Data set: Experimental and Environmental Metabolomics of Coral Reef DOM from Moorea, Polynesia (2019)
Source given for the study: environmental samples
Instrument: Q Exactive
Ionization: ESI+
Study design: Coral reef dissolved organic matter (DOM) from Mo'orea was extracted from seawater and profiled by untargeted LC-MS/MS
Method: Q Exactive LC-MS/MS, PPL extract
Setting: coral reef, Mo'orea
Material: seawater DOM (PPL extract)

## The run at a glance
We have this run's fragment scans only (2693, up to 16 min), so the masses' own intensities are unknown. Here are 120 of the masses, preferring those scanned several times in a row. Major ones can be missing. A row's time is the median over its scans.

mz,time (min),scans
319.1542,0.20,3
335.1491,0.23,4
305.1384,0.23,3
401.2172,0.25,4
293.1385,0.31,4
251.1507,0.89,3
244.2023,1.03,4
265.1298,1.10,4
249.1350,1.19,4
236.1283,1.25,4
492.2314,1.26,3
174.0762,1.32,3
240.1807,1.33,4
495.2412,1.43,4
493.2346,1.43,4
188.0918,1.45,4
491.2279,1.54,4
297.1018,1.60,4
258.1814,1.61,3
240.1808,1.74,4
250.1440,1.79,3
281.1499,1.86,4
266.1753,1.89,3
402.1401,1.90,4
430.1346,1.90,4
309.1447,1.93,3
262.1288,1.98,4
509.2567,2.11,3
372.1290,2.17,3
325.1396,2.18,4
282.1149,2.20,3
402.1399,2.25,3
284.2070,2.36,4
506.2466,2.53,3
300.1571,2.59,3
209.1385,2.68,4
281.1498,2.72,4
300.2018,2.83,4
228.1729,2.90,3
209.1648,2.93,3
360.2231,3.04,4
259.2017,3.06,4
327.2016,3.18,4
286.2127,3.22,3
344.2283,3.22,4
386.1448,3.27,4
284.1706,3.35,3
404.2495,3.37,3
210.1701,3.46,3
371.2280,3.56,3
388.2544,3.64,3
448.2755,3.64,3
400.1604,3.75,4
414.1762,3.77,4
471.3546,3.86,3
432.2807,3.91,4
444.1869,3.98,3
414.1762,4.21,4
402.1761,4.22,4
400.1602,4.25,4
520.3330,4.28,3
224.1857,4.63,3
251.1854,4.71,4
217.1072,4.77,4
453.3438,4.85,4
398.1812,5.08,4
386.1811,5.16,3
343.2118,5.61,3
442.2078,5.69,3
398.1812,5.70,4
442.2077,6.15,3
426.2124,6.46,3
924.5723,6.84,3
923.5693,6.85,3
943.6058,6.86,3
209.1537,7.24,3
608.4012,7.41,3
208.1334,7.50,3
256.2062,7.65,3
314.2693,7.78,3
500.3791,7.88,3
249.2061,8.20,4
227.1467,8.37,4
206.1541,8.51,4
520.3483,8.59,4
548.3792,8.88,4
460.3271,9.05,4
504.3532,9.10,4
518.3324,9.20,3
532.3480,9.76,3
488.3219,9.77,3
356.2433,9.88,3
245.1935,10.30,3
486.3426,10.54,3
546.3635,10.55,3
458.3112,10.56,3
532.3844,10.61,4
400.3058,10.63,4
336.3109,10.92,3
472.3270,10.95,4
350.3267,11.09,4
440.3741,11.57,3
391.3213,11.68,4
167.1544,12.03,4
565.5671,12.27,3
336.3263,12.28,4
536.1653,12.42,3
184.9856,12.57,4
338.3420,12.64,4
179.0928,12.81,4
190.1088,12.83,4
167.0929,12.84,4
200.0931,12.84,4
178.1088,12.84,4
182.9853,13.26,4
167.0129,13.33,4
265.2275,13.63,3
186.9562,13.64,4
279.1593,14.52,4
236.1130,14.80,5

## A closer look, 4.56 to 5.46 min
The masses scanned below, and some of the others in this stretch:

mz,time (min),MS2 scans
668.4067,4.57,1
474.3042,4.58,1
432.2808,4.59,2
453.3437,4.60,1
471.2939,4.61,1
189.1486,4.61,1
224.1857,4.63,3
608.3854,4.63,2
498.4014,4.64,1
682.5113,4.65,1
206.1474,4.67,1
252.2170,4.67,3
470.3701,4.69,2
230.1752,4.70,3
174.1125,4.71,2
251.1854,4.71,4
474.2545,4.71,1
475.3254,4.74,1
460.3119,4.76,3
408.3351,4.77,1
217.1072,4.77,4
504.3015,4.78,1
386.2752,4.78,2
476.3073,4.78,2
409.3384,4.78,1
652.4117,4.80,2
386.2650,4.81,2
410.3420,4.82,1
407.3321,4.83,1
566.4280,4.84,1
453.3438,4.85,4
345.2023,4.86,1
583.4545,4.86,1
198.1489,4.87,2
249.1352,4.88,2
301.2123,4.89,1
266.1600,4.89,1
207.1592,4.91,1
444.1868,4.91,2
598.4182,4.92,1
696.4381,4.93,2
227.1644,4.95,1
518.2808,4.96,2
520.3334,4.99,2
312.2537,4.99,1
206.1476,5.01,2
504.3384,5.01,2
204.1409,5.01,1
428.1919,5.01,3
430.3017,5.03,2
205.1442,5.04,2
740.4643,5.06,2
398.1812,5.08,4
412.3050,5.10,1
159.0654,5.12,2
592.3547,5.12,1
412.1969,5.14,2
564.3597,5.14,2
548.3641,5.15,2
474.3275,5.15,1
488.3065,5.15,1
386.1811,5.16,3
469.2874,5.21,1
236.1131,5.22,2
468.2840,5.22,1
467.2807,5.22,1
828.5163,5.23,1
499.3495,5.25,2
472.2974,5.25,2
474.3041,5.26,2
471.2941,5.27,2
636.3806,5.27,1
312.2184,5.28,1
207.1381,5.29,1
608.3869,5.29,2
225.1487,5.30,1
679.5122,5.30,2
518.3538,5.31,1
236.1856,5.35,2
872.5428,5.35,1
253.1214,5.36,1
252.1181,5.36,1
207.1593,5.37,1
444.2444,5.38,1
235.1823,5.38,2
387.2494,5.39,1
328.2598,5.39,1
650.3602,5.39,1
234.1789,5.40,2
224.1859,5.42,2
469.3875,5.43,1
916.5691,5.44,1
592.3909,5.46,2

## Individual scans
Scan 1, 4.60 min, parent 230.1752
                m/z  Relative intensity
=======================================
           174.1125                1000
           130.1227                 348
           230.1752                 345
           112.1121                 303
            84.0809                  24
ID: The ion is C12H24NO3+.
Annotated peaks:
112.1121: C7H14N+
130.1227: C7H16NO+
174.1125: C8H16NO3+ (C4H8 lost)
230.1752: C12H24NO3+ precursor

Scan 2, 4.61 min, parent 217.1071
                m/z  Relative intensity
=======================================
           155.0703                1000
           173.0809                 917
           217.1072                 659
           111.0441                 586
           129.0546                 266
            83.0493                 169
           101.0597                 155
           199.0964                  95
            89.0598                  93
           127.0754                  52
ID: The ion is C10H17O5+.
Annotated peaks:
83.0493: C5H7O+
89.0598: C4H9O2+
101.0597: C5H9O2+
111.0441: C6H7O2+
127.0754: C7H11O2+ (C3H6O3 lost)
129.0546: C6H9O3+ (C4H8O2 lost)
155.0703: C8H11O3+ (C2H6O2 lost)
173.0809: C8H13O4+ (C2H4O lost)
199.0964: C10H15O4+ (H2O lost)
217.1072: C10H17O5+ precursor

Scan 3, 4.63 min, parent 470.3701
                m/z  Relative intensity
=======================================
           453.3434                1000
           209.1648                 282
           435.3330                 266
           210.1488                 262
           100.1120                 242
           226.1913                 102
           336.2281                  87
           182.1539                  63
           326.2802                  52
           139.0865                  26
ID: Tentatively O=C1CCCCC(=O)NCCCCCCNC(=O)CCCCC(=O)NCCCCCCN1 (C24H44N4O4, [M+NH4]+). Likely class: Lactams.
Structure candidates for C24H44N4O4 [M+NH4]+, most likely first:
O=C1CCCCC(=O)NCCCCCCNC(=O)CCCCC(=O)NCCCCCCN1: 68%
none of these: 32%
Annotated peaks:
100.1120: C6H14N+
182.1539: C11H20NO+
209.1648: C12H21N2O+
210.1488: C12H20NO2+
226.1913: C12H24N3O+
326.2802: C18H36N3O2+
435.3330: C24H43N4O3+ (H2O + NH3 lost)
453.3434: C24H45N4O4+ (NH3 lost)

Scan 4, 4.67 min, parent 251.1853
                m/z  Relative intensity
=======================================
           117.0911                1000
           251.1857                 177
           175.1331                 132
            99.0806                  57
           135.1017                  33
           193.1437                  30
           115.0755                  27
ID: Ion C12H27O5+, likely [M+H]+ of C12H26O5; structure open.
Structure candidates for C12H26O5 [M+H]+, most likely first:
CC(O)COCC(C)OC(C)COCC(C)O: 29%
Tetrapropylene glycol, CC(O)COC(C)COC(C)COC(C)CO: 18%
CC(O)COC(C)COCC(C)OCC(C)O: 17%
1-[2-[2-(2-hydroxypropoxy)propoxy]propoxy]propan-2-ol, CC(O)COCC(C)OCC(C)OCC(C)O: 9%
3-[3-[3-(3-hydroxypropoxy)propoxy]propoxy]propan-1-ol, OCCCOCCCOCCCOCCCO: 9%
none of these: 18%
Annotated peaks:
99.0806: C6H11O+
117.0911: C6H13O2+
175.1331: C9H19O3+ (C3H8O2 lost)
251.1857: C12H27O5+ precursor

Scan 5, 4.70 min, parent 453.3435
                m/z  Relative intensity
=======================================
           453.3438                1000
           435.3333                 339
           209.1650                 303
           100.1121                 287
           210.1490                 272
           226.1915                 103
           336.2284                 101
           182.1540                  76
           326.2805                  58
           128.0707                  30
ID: The ion is C24H45N4O4+. Likely class: Lactams.
Annotated peaks:
100.1121: C6H14N+
128.0707: C6H10NO2+
182.1540: C11H20NO+
209.1650: C12H21N2O+
210.1490: C12H20NO2+
226.1915: C12H24N3O+
326.2805: C18H36N3O2+
336.2284: C18H30N3O3+
435.3333: C24H43N4O3+ (H2O lost)
453.3438: C24H45N4O4+ precursor

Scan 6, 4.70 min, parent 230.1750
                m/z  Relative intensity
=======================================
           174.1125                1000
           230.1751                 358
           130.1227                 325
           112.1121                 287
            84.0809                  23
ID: The ion is C12H24NO3+. Likely class: Piperidines.
Annotated peaks:
112.1121: C7H14N+
130.1227: C7H16NO+
174.1125: C8H16NO3+ (C4H8 lost)
230.1751: C12H24NO3+ precursor

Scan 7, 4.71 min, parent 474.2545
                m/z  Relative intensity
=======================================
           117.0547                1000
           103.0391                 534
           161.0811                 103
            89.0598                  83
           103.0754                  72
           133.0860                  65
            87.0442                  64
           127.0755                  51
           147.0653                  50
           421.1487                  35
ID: Likely COC(=O)COCCOCCOCCOCCOCCOCCOCCOCC(=O)O (C19H36O12, [M+NH4]+).
Structure candidates for C19H36O12 [M+NH4]+, most likely first:
COC(=O)COCCOCCOCCOCCOCCOCCOCCOCC(=O)O: 71%
none of these: 29%
Annotated peaks:
87.0442: C4H7O2+
89.0598: C4H9O2+
103.0391: C4H7O3+
103.0754: C5H11O2+
117.0547: C5H9O3+
127.0755: C7H11O2+
133.0860: C6H13O3+
147.0653: C6H11O4+
161.0811: C7H13O4+

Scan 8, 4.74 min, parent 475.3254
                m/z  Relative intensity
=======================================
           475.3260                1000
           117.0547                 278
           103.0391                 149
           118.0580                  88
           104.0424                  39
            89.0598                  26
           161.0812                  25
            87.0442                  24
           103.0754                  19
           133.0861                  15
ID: Appears at about the same time as scan 3, and together they fit one molecule, C24H44N4O4, as [M+NH4]+ there and [M+Na]+ here. So this ion is probably C24H44N4NaO4+.
Annotated peaks:
87.0442: C4H7O2+
103.0391: C4H7O3+
103.0754: C5H11O2+
117.0547: C5H9O3+
161.0812: C7H13O4+
475.3260: C24H44N4NaO4+ precursor

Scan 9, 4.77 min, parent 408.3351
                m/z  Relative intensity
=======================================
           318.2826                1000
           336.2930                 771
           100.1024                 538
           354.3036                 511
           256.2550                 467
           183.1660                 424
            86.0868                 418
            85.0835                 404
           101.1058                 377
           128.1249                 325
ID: Neutral losses: 3 H2O to 354.3036.

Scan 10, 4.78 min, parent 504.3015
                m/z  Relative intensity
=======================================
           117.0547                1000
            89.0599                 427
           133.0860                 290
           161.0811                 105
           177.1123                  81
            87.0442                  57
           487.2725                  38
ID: Likely COC(=O)COCCOCCOCCOCCOCCOCCOCCOCCOCCO (C21H42O12, [M+NH4]+).
Structure candidates for C21H42O12 [M+NH4]+, most likely first:
COC(=O)COCCOCCOCCOCCOCCOCCOCCOCCOCCO: 78%
none of these: 22%
Annotated peaks:
87.0442: C4H7O2+
89.0599: C4H9O2+
117.0547: C5H9O3+
133.0860: C6H13O3+
161.0811: C7H13O4+
177.1123: C8H17O4+

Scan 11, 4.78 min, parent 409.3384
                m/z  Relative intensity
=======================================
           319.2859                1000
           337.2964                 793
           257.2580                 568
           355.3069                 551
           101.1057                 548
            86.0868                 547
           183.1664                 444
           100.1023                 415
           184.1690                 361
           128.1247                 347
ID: Neutral losses: 3 H2O to 355.3069.

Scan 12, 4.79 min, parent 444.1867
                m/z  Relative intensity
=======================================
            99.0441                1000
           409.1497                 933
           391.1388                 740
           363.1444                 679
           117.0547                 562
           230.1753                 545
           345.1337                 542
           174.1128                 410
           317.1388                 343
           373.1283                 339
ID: The ion is C20H30NO10+.
Annotated peaks:
99.0441: C5H7O2+
117.0547: C5H9O3+
174.1128: C8H16NO3+
230.1753: C12H24NO3+
317.1388: C18H21O5+
345.1337: C19H21O6+
363.1444: C19H23O7+
373.1283: C20H21O7+
391.1388: C20H23O8+ (2 H2O + NH3 lost)
409.1497: C20H25O9+ (H2O + NH3 lost)

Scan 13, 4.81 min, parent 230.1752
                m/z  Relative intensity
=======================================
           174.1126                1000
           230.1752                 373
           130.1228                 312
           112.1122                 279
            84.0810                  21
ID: Likely Icaridin, CCC(C)OC(=O)N1CCCCC1CCO (C12H23NO3, [M+H]+).
Structure candidates for C12H23NO3 [M+H]+, most likely first:
Icaridin, CCC(C)OC(=O)N1CCCCC1CCO: 81%
none of these: 19%
Annotated peaks:
112.1122: C7H14N+
130.1228: C7H16NO+
174.1126: C8H16NO3+ (C4H8 lost)
230.1752: C12H24NO3+ precursor

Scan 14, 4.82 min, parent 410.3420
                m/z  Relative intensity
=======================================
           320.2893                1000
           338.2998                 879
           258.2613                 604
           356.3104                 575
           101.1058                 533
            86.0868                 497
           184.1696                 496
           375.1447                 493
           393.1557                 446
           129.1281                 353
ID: Neutral losses: 3 H2O to 356.3104. Small ions: 129.1281 C8H17O+.

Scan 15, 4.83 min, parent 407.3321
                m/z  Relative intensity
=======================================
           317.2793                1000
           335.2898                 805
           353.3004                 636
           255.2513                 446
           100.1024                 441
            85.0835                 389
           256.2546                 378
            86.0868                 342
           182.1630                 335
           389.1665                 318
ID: Neutral losses: 3 H2O to 353.3004.

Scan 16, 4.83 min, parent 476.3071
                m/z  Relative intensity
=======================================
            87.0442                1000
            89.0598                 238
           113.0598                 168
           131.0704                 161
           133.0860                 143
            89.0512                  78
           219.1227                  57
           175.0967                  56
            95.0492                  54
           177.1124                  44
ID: Likely decaethylene glycol, OCCOCCOCCOCCOCCOCCOCCOCCOCCOCCO (C20H42O11, [M+NH4]+). Likely class: Organooxygen compounds.
Structure candidates for C20H42O11 [M+NH4]+, most likely first:
decaethylene glycol, OCCOCCOCCOCCOCCOCCOCCOCCOCCOCCO: 73%
COC(COCCOCCOCCOCCOCCOCCOCCOCCO)OC: 3%
none of these: 24%
Annotated peaks:
87.0442: C4H7O2+
89.0598: C4H9O2+
95.0492: C6H7O+
113.0598: C6H9O2+
131.0704: C6H11O3+
133.0860: C6H13O3+
175.0967: C8H15O4+
177.1124: C8H17O4+
219.1227: C10H19O5+

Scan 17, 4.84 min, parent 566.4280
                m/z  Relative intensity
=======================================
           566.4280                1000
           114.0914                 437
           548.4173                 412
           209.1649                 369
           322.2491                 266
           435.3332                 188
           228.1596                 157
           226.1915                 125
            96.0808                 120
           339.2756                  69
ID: Tentatively O=C1CCCCCNC(=O)CCCCCNC(=O)CCCCCNC(=O)CCCCCNC(=O)CCCCCN1 (C30H55N5O5, [M+H]+).
Structure candidates for C30H55N5O5 [M+H]+, most likely first:
O=C1CCCCCNC(=O)CCCCCNC(=O)CCCCCNC(=O)CCCCCNC(=O)CCCCCN1: 58%
none of these: 42%
Annotated peaks:
96.0808: C6H10N+
114.0914: C6H12NO+
209.1649: C12H21N2O+
226.1915: C12H24N3O+
228.1596: C12H22NO3+
322.2491: C18H32N3O2+
339.2756: C18H35N4O2+
435.3332: C24H43N4O3+
548.4173: C30H54N5O4+ (H2O lost)
566.4280: C30H56N5O5+ precursor

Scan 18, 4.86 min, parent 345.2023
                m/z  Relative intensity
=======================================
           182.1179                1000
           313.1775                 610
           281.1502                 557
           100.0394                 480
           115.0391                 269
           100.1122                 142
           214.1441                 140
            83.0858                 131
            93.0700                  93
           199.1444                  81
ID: Tentatively COC(=O)CCC(=O)NCCCCCCNC(=O)CCC(=O)OC (C16H28N2O6, [M+H]+).
Structure candidates for C16H28N2O6 [M+H]+, most likely first:
COC(=O)CCC(=O)NCCCCCCNC(=O)CCC(=O)OC: 70%
none of these: 30%
Annotated peaks:
83.0858: C6H11+
93.0700: C7H9+
100.0394: C4H6NO2+
100.1122: C6H14N+
115.0391: C5H7O3+
182.1179: C10H16NO2+
199.1444: C10H19N2O2+
214.1441: C11H20NO3+
281.1502: C14H21N2O4+

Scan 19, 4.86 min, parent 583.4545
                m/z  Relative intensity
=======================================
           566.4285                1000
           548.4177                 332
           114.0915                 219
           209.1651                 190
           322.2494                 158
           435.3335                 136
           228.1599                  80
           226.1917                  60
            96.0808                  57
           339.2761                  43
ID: Elutes with scan 17, and the two masses fit one molecule, C30H55N5O5, as [M+H]+ there and [M+NH4]+ here. So this ion is probably C30H59N6O5+.
Structure candidates for C30H55N5O5 [M+NH4]+, most likely first:
O=C1CCCCCNC(=O)CCCCCNC(=O)CCCCCNC(=O)CCCCCNC(=O)CCCCCN1: 49%
none of these: 51%
Annotated peaks:
96.0808: C6H10N+
114.0915: C6H12NO+
209.1651: C12H21N2O+
226.1917: C12H24N3O+
228.1599: C12H22NO3+
322.2494: C18H32N3O2+
339.2761: C18H35N4O2+
435.3335: C24H43N4O3+
548.4177: C30H54N5O4+ (H2O + NH3 lost)
566.4285: C30H56N5O5+ (NH3 lost)

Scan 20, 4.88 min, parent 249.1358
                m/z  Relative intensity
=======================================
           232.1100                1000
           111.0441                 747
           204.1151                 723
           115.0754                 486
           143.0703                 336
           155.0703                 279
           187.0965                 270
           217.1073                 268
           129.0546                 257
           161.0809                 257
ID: Ion formula probably C11H22ClN2O2+.
Structure candidates for C11H21ClN2O2 [M+H]+, most likely first:
NC(=O)CCCCC(=O)NCCCCCCl (in silico): 21%
none of these: 79%
Annotated peaks:
111.0441: C6H7O2+
115.0754: C6H11O2+
204.1151: C10H19ClNO+ (CH3NO lost)
232.1100: C11H19ClNO2+ (NH3 lost)

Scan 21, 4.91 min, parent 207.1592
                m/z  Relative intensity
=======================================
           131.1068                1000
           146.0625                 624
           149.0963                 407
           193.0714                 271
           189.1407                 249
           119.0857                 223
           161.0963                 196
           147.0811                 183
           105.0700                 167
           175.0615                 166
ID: Ion formula probably C10H23O4+. Much of the strong signal is not assigned to this ion.

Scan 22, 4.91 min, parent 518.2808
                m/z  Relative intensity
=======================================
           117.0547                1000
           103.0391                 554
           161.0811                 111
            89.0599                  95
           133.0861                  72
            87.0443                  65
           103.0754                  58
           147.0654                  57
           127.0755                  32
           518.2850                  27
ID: Tentatively COC(=O)COCCOCCOCCOCCOCCOCCOCCOCCOCC(=O)O (C21H40O13, [M+NH4]+). Likely class: Carboxylic acids and derivatives.
Structure candidates for C21H40O13 [M+NH4]+, most likely first:
COC(=O)COCCOCCOCCOCCOCCOCCOCCOCCOCC(=O)O: 67%
none of these: 33%
Annotated peaks:
87.0443: C4H7O2+
89.0599: C4H9O2+
103.0391: C4H7O3+
103.0754: C5H11O2+
117.0547: C5H9O3+
133.0861: C6H13O3+
147.0654: C6H11O4+
161.0811: C7H13O4+
518.2850: C21H44NO13+ precursor

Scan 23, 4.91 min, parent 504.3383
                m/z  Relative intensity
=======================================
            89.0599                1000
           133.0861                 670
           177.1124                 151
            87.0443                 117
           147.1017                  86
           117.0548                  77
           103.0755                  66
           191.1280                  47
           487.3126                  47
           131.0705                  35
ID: [M+NH4]+ of C22H46O11; a weak lead is OCCOCCOCCOCCOCCCCOCCOCCOCCOCCOCCO or something close to it. Likely class: Organooxygen compounds.
Annotated peaks:
87.0443: C4H7O2+
89.0599: C4H9O2+
103.0755: C5H11O2+
117.0548: C5H9O3+
133.0861: C6H13O3+
147.1017: C7H15O3+
177.1124: C8H17O4+
191.1280: C9H19O4+
487.3126: C22H47O11+ (NH3 lost)

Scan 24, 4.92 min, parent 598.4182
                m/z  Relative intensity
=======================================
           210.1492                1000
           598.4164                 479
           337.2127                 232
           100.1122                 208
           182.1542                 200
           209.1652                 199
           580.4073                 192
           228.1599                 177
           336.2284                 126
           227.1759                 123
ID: Ion C30H56N5O7+, likely [M+H]+ of C30H55N5O7; structure open.
Annotated peaks:
100.1122: C6H14N+
182.1542: C11H20NO+
209.1652: C12H21N2O+
210.1492: C12H20NO2+
227.1759: C12H23N2O2+
228.1599: C12H22NO3+
336.2284: C18H30N3O3+
337.2127: C18H29N2O4+
580.4073: C30H54N5O6+ (H2O lost)
598.4164: C30H56N5O7+ precursor

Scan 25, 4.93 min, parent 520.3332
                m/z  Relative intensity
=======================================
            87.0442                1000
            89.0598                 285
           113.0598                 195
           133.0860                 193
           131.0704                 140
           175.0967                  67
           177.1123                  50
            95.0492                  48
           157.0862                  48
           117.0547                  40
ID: Likely undecaethylene glycol, OCCOCCOCCOCCOCCOCCOCCOCCOCCOCCOCCO (C22H46O12, [M+NH4]+).
Structure candidates for C22H46O12 [M+NH4]+, most likely first:
undecaethylene glycol, OCCOCCOCCOCCOCCOCCOCCOCCOCCOCCOCCO: 71%
none of these: 29%
Annotated peaks:
87.0442: C4H7O2+
89.0598: C4H9O2+
95.0492: C6H7O+
113.0598: C6H9O2+
131.0704: C6H11O3+
133.0860: C6H13O3+
157.0862: C8H13O3+
175.0967: C8H15O4+
177.1123: C8H17O4+

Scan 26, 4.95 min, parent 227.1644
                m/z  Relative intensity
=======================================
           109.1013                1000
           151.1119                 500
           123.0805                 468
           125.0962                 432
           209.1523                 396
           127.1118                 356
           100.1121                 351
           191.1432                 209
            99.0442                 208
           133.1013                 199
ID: Ion C13H23O3+, likely [M+H]+ of C13H22O3; structure open.
Structure candidates for C13H22O3 [M+H]+, most likely first:
6,6-dimethyl-2,5,10-undecanetrione, CC(=O)CCCC(C)(C)C(=O)CCC(C)=O: 19%
none of these: 81%
Annotated peaks:
99.0442: C5H7O2+
109.1013: C8H13+
123.0805: C8H11O+
125.0962: C8H13O+
127.1118: C8H15O+
133.1013: C10H13+
151.1119: C10H15O+ (C3H8O2 lost)
191.1432: C13H19O+ (2 H2O lost)

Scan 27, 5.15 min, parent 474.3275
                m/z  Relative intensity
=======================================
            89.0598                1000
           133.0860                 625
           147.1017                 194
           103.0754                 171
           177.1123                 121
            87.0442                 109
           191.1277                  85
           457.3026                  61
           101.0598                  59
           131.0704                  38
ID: Ion C21H48NO10+, likely [M+NH4]+ of C21H44O10; structure open.
Structure candidates for C21H44O10 [M+NH4]+, most likely first:
CCOCCOCCOCCOCCOCCOCCOCCOCCOCCOC: 12%
none of these: 88%
Annotated peaks:
87.0442: C4H7O2+
89.0598: C4H9O2+
101.0598: C5H9O2+
103.0754: C5H11O2+
133.0860: C6H13O3+
147.1017: C7H15O3+
177.1123: C8H17O4+
191.1277: C9H19O4+
457.3026: C21H45O10+ (NH3 lost)

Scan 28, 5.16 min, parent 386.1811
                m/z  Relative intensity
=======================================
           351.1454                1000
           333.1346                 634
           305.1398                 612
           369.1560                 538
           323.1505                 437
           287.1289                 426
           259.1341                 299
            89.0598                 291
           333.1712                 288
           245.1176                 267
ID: Ion C18H28NO8+, likely [M+NH4]+ of C18H24O8; structure open.
Annotated peaks:
89.0598: C4H9O2+
245.1176: C15H17O3+
259.1341: C16H19O3+
287.1289: C17H19O4+
305.1398: C17H21O5+
323.1505: C17H23O6+ (CH5NO2 lost)
333.1346: C18H21O6+ (2 H2O + NH3 lost)
351.1454: C18H23O7+ (H2O + NH3 lost)
369.1560: C18H25O8+ (NH3 lost)

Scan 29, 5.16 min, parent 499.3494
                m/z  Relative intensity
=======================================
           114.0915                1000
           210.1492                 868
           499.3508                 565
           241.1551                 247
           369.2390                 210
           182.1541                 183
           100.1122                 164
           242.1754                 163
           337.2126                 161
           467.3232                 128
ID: Ion C25H47N4O6+, likely [M+H]+ of C25H46N4O6; structure open.
Annotated peaks:
100.1122: C6H14N+
114.0915: C6H12NO+
182.1541: C11H20NO+
210.1492: C12H20NO2+
241.1551: C12H21N2O3+
242.1754: C13H24NO3+
337.2126: C18H29N2O4+
369.2390: C19H33N2O5+
467.3232: C24H43N4O5+ (CH4O lost)
499.3508: C25H47N4O6+ precursor

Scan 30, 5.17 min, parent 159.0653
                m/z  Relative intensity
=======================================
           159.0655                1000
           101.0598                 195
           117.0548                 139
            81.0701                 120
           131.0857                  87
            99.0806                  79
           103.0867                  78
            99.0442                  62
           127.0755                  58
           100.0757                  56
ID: The ion is C7H11O4+. May be an in-source fragment.
Annotated peaks:
81.0701: C6H9+ (CH2O4 lost)
99.0442: C5H7O2+ (C2H4O2 lost)
101.0598: C5H9O2+ (C2H2O2 lost)
117.0548: C5H9O3+ (C2H2O lost)
159.0655: C7H11O4+ precursor

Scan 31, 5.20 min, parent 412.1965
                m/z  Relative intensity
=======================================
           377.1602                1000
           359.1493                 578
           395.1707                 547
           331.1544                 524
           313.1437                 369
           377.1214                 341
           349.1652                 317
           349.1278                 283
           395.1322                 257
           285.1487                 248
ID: Ion C20H30NO8+, likely [M+NH4]+ of C20H26O8; structure open.
Annotated peaks:
285.1487: C18H21O3+
313.1437: C19H21O4+
331.1544: C19H23O5+
349.1278: C18H21O7+
349.1652: C19H25O6+ (CH5NO2 lost)
359.1493: C20H23O6+ (2 H2O + NH3 lost)
377.1602: C20H25O7+ (H2O + NH3 lost)
395.1707: C20H27O8+ (NH3 lost)

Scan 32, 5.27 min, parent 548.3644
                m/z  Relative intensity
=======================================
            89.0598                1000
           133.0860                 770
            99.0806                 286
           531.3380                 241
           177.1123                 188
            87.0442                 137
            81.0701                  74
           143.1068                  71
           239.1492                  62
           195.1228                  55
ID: Ion C24H54NO12+, likely [M+NH4]+ of C24H50O12; structure open.
Annotated peaks:
81.0701: C6H9+
87.0442: C4H7O2+
89.0598: C4H9O2+
99.0806: C6H11O+
133.0860: C6H13O3+
143.1068: C8H15O2+
177.1123: C8H17O4+
195.1228: C8H19O5+
239.1492: C10H23O6+
531.3380: C24H51O12+ (NH3 lost)

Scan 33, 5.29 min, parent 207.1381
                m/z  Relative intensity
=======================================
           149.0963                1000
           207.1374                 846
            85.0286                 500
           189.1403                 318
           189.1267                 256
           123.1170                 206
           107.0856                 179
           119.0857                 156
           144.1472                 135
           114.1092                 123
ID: The ion is C13H19O2+.
Structure candidates for C13H18O2 [M+H]+, most likely first:
CC1=C(C(=O)C=CCO)C(C)(C)CC=C1: 16%
CC(=O)C=C(O)C1=C(C)C=CCC1(C)C: 9%
none of these: 75%
Annotated peaks:
85.0286: C4H5O2+
107.0856: C8H11+
119.0857: C9H11+ (C4H8O2 lost)
123.1170: C9H15+ (C4H4O2 lost)
149.0963: C10H13O+ (C3H6O lost)
189.1267: C13H17O+ (H2O lost)
207.1374: C13H19O2+ precursor

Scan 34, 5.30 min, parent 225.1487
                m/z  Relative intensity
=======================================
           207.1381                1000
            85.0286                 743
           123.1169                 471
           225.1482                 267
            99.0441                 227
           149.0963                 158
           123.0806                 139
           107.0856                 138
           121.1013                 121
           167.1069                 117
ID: The ion is C13H21O3+.
Annotated peaks:
85.0286: C4H5O2+
99.0441: C5H7O2+
107.0856: C8H11+
121.1013: C9H13+
123.0806: C8H11O+
123.1169: C9H15+
149.0963: C10H13O+ (C3H8O2 lost)
167.1069: C10H15O2+ (C3H6O lost)
207.1381: C13H19O2+ (H2O lost)
225.1482: C13H21O3+ precursor

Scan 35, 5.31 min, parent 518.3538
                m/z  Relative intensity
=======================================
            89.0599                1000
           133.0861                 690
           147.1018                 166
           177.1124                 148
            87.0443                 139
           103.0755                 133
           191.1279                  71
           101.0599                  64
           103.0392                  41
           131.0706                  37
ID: Ion C23H52NO11+, likely [M+NH4]+ of C23H48O11; structure open.
Annotated peaks:
87.0443: C4H7O2+
89.0599: C4H9O2+
101.0599: C5H9O2+
103.0392: C4H7O3+
103.0755: C5H11O2+
133.0861: C6H13O3+
147.1018: C7H15O3+
177.1124: C8H17O4+
191.1279: C9H19O4+

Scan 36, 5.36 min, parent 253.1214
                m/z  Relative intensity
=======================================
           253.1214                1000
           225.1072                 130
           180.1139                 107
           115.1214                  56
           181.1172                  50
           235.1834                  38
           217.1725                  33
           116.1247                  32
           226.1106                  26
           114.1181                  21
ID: No confident match or formula.

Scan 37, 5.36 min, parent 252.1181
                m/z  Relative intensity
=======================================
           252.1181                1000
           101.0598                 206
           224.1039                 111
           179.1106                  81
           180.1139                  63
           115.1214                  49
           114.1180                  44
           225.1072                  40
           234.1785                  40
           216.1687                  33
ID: Unassigned.

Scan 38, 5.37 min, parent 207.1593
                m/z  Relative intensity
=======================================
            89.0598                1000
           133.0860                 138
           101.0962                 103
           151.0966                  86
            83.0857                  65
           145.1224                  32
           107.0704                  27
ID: The ion is C10H23O4+.
Annotated peaks:
83.0857: C6H11+
89.0598: C4H9O2+
101.0962: C6H13O+
133.0860: C6H13O3+ (C4H10O lost)
151.0966: C6H15O4+ (C4H8 lost)

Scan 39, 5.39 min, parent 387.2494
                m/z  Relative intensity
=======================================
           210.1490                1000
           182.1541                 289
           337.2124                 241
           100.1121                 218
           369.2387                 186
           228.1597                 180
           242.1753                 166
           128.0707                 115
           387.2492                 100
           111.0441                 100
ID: Ion C19H35N2O6+, likely [M+H]+ of C19H34N2O6; structure open.
Annotated peaks:
100.1121: C6H14N+
111.0441: C6H7O2+
128.0707: C6H10NO2+
182.1541: C11H20NO+
210.1490: C12H20NO2+
228.1597: C12H22NO3+
242.1753: C13H24NO3+
337.2124: C18H29N2O4+
369.2387: C19H33N2O5+ (H2O lost)
387.2492: C19H35N2O6+ precursor

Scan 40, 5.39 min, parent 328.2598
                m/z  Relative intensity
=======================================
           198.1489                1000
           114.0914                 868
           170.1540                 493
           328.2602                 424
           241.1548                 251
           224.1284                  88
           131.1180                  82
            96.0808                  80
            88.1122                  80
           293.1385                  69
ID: Ion C17H34N3O3+, likely [M+H]+ of C17H33N3O3; structure open.
Annotated peaks:
88.1122: C5H14N+
96.0808: C6H10N+
114.0914: C6H12NO+
131.1180: C6H15N2O+
170.1540: C10H20NO+
198.1489: C11H20NO2+
241.1548: C12H21N2O3+ (C5H13N lost)
328.2602: C17H34N3O3+ precursor

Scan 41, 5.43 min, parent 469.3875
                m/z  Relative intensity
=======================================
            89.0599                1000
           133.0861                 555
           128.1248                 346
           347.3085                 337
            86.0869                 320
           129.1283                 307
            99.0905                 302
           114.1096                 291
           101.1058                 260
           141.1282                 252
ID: Small ions: 133.0861 C6H13O3+, 89.0599 C4H9O2+.

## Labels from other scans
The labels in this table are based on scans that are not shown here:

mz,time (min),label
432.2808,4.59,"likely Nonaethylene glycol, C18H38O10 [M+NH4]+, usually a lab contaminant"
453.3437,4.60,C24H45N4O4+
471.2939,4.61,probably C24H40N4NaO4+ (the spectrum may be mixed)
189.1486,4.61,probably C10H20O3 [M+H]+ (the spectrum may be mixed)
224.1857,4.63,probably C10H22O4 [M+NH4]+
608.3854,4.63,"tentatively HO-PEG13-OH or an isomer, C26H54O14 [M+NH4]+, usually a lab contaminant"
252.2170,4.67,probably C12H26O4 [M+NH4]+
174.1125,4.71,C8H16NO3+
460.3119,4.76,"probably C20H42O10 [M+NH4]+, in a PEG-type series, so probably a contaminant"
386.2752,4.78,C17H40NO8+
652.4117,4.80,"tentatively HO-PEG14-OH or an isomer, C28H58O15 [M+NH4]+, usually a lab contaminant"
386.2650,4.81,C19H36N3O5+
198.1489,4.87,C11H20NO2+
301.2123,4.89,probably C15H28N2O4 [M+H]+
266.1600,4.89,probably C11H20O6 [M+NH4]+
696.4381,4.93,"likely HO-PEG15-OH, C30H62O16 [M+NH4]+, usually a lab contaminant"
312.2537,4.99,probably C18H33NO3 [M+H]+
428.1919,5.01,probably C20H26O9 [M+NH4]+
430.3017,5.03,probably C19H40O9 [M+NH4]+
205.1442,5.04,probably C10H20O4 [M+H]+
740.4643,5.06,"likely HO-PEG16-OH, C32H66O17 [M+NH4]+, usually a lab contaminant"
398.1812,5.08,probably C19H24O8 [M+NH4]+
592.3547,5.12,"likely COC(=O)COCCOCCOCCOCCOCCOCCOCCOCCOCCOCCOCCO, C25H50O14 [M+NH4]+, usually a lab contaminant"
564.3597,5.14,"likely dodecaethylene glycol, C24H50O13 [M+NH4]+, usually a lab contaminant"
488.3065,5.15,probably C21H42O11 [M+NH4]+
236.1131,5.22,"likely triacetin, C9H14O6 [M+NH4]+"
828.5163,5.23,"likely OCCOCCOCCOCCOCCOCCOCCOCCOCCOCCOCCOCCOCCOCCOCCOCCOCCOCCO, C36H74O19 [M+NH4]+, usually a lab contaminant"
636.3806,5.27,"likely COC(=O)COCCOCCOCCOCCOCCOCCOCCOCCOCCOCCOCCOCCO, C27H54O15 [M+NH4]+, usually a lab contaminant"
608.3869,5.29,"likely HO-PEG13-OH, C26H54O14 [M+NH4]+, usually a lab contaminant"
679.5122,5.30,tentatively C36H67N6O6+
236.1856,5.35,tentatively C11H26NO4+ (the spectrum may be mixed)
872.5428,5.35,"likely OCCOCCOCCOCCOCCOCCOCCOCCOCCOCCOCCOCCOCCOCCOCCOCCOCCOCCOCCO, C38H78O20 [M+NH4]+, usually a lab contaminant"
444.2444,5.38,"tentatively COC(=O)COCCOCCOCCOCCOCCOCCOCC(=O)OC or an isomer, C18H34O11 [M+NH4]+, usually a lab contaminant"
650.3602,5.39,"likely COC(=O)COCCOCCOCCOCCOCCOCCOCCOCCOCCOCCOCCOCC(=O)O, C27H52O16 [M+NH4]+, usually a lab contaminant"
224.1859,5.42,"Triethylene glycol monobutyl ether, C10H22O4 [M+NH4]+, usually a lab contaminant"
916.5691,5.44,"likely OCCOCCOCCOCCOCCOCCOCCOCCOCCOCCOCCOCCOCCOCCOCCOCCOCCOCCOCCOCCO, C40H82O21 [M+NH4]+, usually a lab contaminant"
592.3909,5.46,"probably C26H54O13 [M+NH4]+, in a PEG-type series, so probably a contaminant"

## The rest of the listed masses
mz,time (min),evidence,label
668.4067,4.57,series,"probably a PEG-type polymer or detergent, in a series 44.026 Da apart in neutral mass"
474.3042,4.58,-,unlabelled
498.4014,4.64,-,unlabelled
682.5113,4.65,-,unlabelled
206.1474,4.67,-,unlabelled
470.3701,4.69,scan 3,"tentatively O=C1CCCCC(=O)NCCCCCCNC(=O)CCCCC(=O)NCCCCCCN1, C24H44N4O4 [M+NH4]+, usually a lab contaminant"
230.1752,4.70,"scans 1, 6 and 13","likely Icaridin, C12H23NO3 [M+H]+"
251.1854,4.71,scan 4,probably C12H26O5 [M+H]+
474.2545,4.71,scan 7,"likely COC(=O)COCCOCCOCCOCCOCCOCCOCCOCC(=O)O, C19H36O12 [M+NH4]+, usually a lab contaminant"
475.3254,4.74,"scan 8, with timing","probably [M+Na]+ of the molecule that gives 470.3701 (tentatively O=C1CCCCC(=O)NCCCCCCNC(=O)CCCCC(=O)NCCCCCCN1), usually a lab contaminant"
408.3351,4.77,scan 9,unlabelled
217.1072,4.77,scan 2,C10H17O5+
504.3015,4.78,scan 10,"likely COC(=O)COCCOCCOCCOCCOCCOCCOCCOCCOCCO, C21H42O12 [M+NH4]+, usually a lab contaminant"
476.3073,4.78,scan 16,"likely decaethylene glycol, C20H42O11 [M+NH4]+, usually a lab contaminant"
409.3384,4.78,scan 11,unlabelled
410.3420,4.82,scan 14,unlabelled
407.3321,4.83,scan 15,unlabelled
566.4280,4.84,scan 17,"tentatively O=C1CCCCCNC(=O)CCCCCNC(=O)CCCCCNC(=O)CCCCCNC(=O)CCCCCN1, C30H55N5O5 [M+H]+, usually a lab contaminant"
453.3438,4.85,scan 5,C24H45N4O4+
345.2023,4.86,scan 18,"tentatively COC(=O)CCC(=O)NCCCCCCNC(=O)CCC(=O)OC, C16H28N2O6 [M+H]+, usually a lab contaminant"
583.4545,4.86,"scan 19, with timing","probably [M+NH4]+ of the molecule that gives 566.4280 (C30H55N5O5), usually a lab contaminant"
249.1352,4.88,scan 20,tentatively C11H22ClN2O2+
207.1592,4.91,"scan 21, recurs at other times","tentatively C10H23O4+ (the spectrum may be mixed) (perhaps background, or a peak's tail)"
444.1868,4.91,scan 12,C20H30NO10+
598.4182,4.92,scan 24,probably C30H55N5O7 [M+H]+
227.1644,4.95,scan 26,probably C13H22O3 [M+H]+
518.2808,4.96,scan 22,"tentatively COC(=O)COCCOCCOCCOCCOCCOCCOCCOCCOCC(=O)O, C21H40O13 [M+NH4]+, usually a lab contaminant"
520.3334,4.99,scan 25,"likely undecaethylene glycol, C22H46O12 [M+NH4]+, usually a lab contaminant"
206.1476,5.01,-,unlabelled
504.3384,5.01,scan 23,"tentatively OCCOCCOCCOCCOCCCCOCCOCCOCCOCCOCCO or an isomer, C22H46O11 [M+NH4]+, usually a lab contaminant"
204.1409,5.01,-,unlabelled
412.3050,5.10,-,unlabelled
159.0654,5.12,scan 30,C7H11O4+
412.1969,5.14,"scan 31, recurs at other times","probably C20H26O8 [M+NH4]+ (perhaps background, or a peak's tail)"
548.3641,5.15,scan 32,"probably C24H50O12 [M+NH4]+, in a PEG-type series, so probably a contaminant"
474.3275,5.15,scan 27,probably C21H44O10 [M+NH4]+
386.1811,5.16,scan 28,probably C18H24O8 [M+NH4]+
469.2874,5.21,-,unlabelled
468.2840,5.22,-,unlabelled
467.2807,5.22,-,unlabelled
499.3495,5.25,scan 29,probably C25H46N4O6 [M+H]+
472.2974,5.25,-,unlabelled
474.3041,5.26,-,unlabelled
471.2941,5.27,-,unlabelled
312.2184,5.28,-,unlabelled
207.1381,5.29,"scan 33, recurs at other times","C13H19O2+ (perhaps background, or a peak's tail)"
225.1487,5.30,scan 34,C13H21O3+
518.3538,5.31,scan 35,probably C23H48O11 [M+NH4]+
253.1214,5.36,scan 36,unlabelled
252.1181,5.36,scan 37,unlabelled
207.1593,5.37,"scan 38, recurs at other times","C10H23O4+ (perhaps background, or a peak's tail)"
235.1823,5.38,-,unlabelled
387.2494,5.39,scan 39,probably C19H34N2O6 [M+H]+
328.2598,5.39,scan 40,probably C17H33N3O3 [M+H]+
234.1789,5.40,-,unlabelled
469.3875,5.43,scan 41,unlabelled

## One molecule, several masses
- At 4.69 min, 2 masses probably come from one molecule, tentatively O=C1CCCCC(=O)NCCCCCCNC(=O)CCCCC(=O)NCCCCCCN1 (C24H44N4O4), usually a lab contaminant: 470.3701 [M+NH4]+ and 475.3254 [M+Na]+.
- At 4.84 min, 2 masses probably come from one molecule, tentatively O=C1CCCCCNC(=O)CCCCCNC(=O)CCCCCNC(=O)CCCCCNC(=O)CCCCCN1 (C30H55N5O5), usually a lab contaminant: 566.4280 [M+H]+ and 583.4545 [M+NH4]+.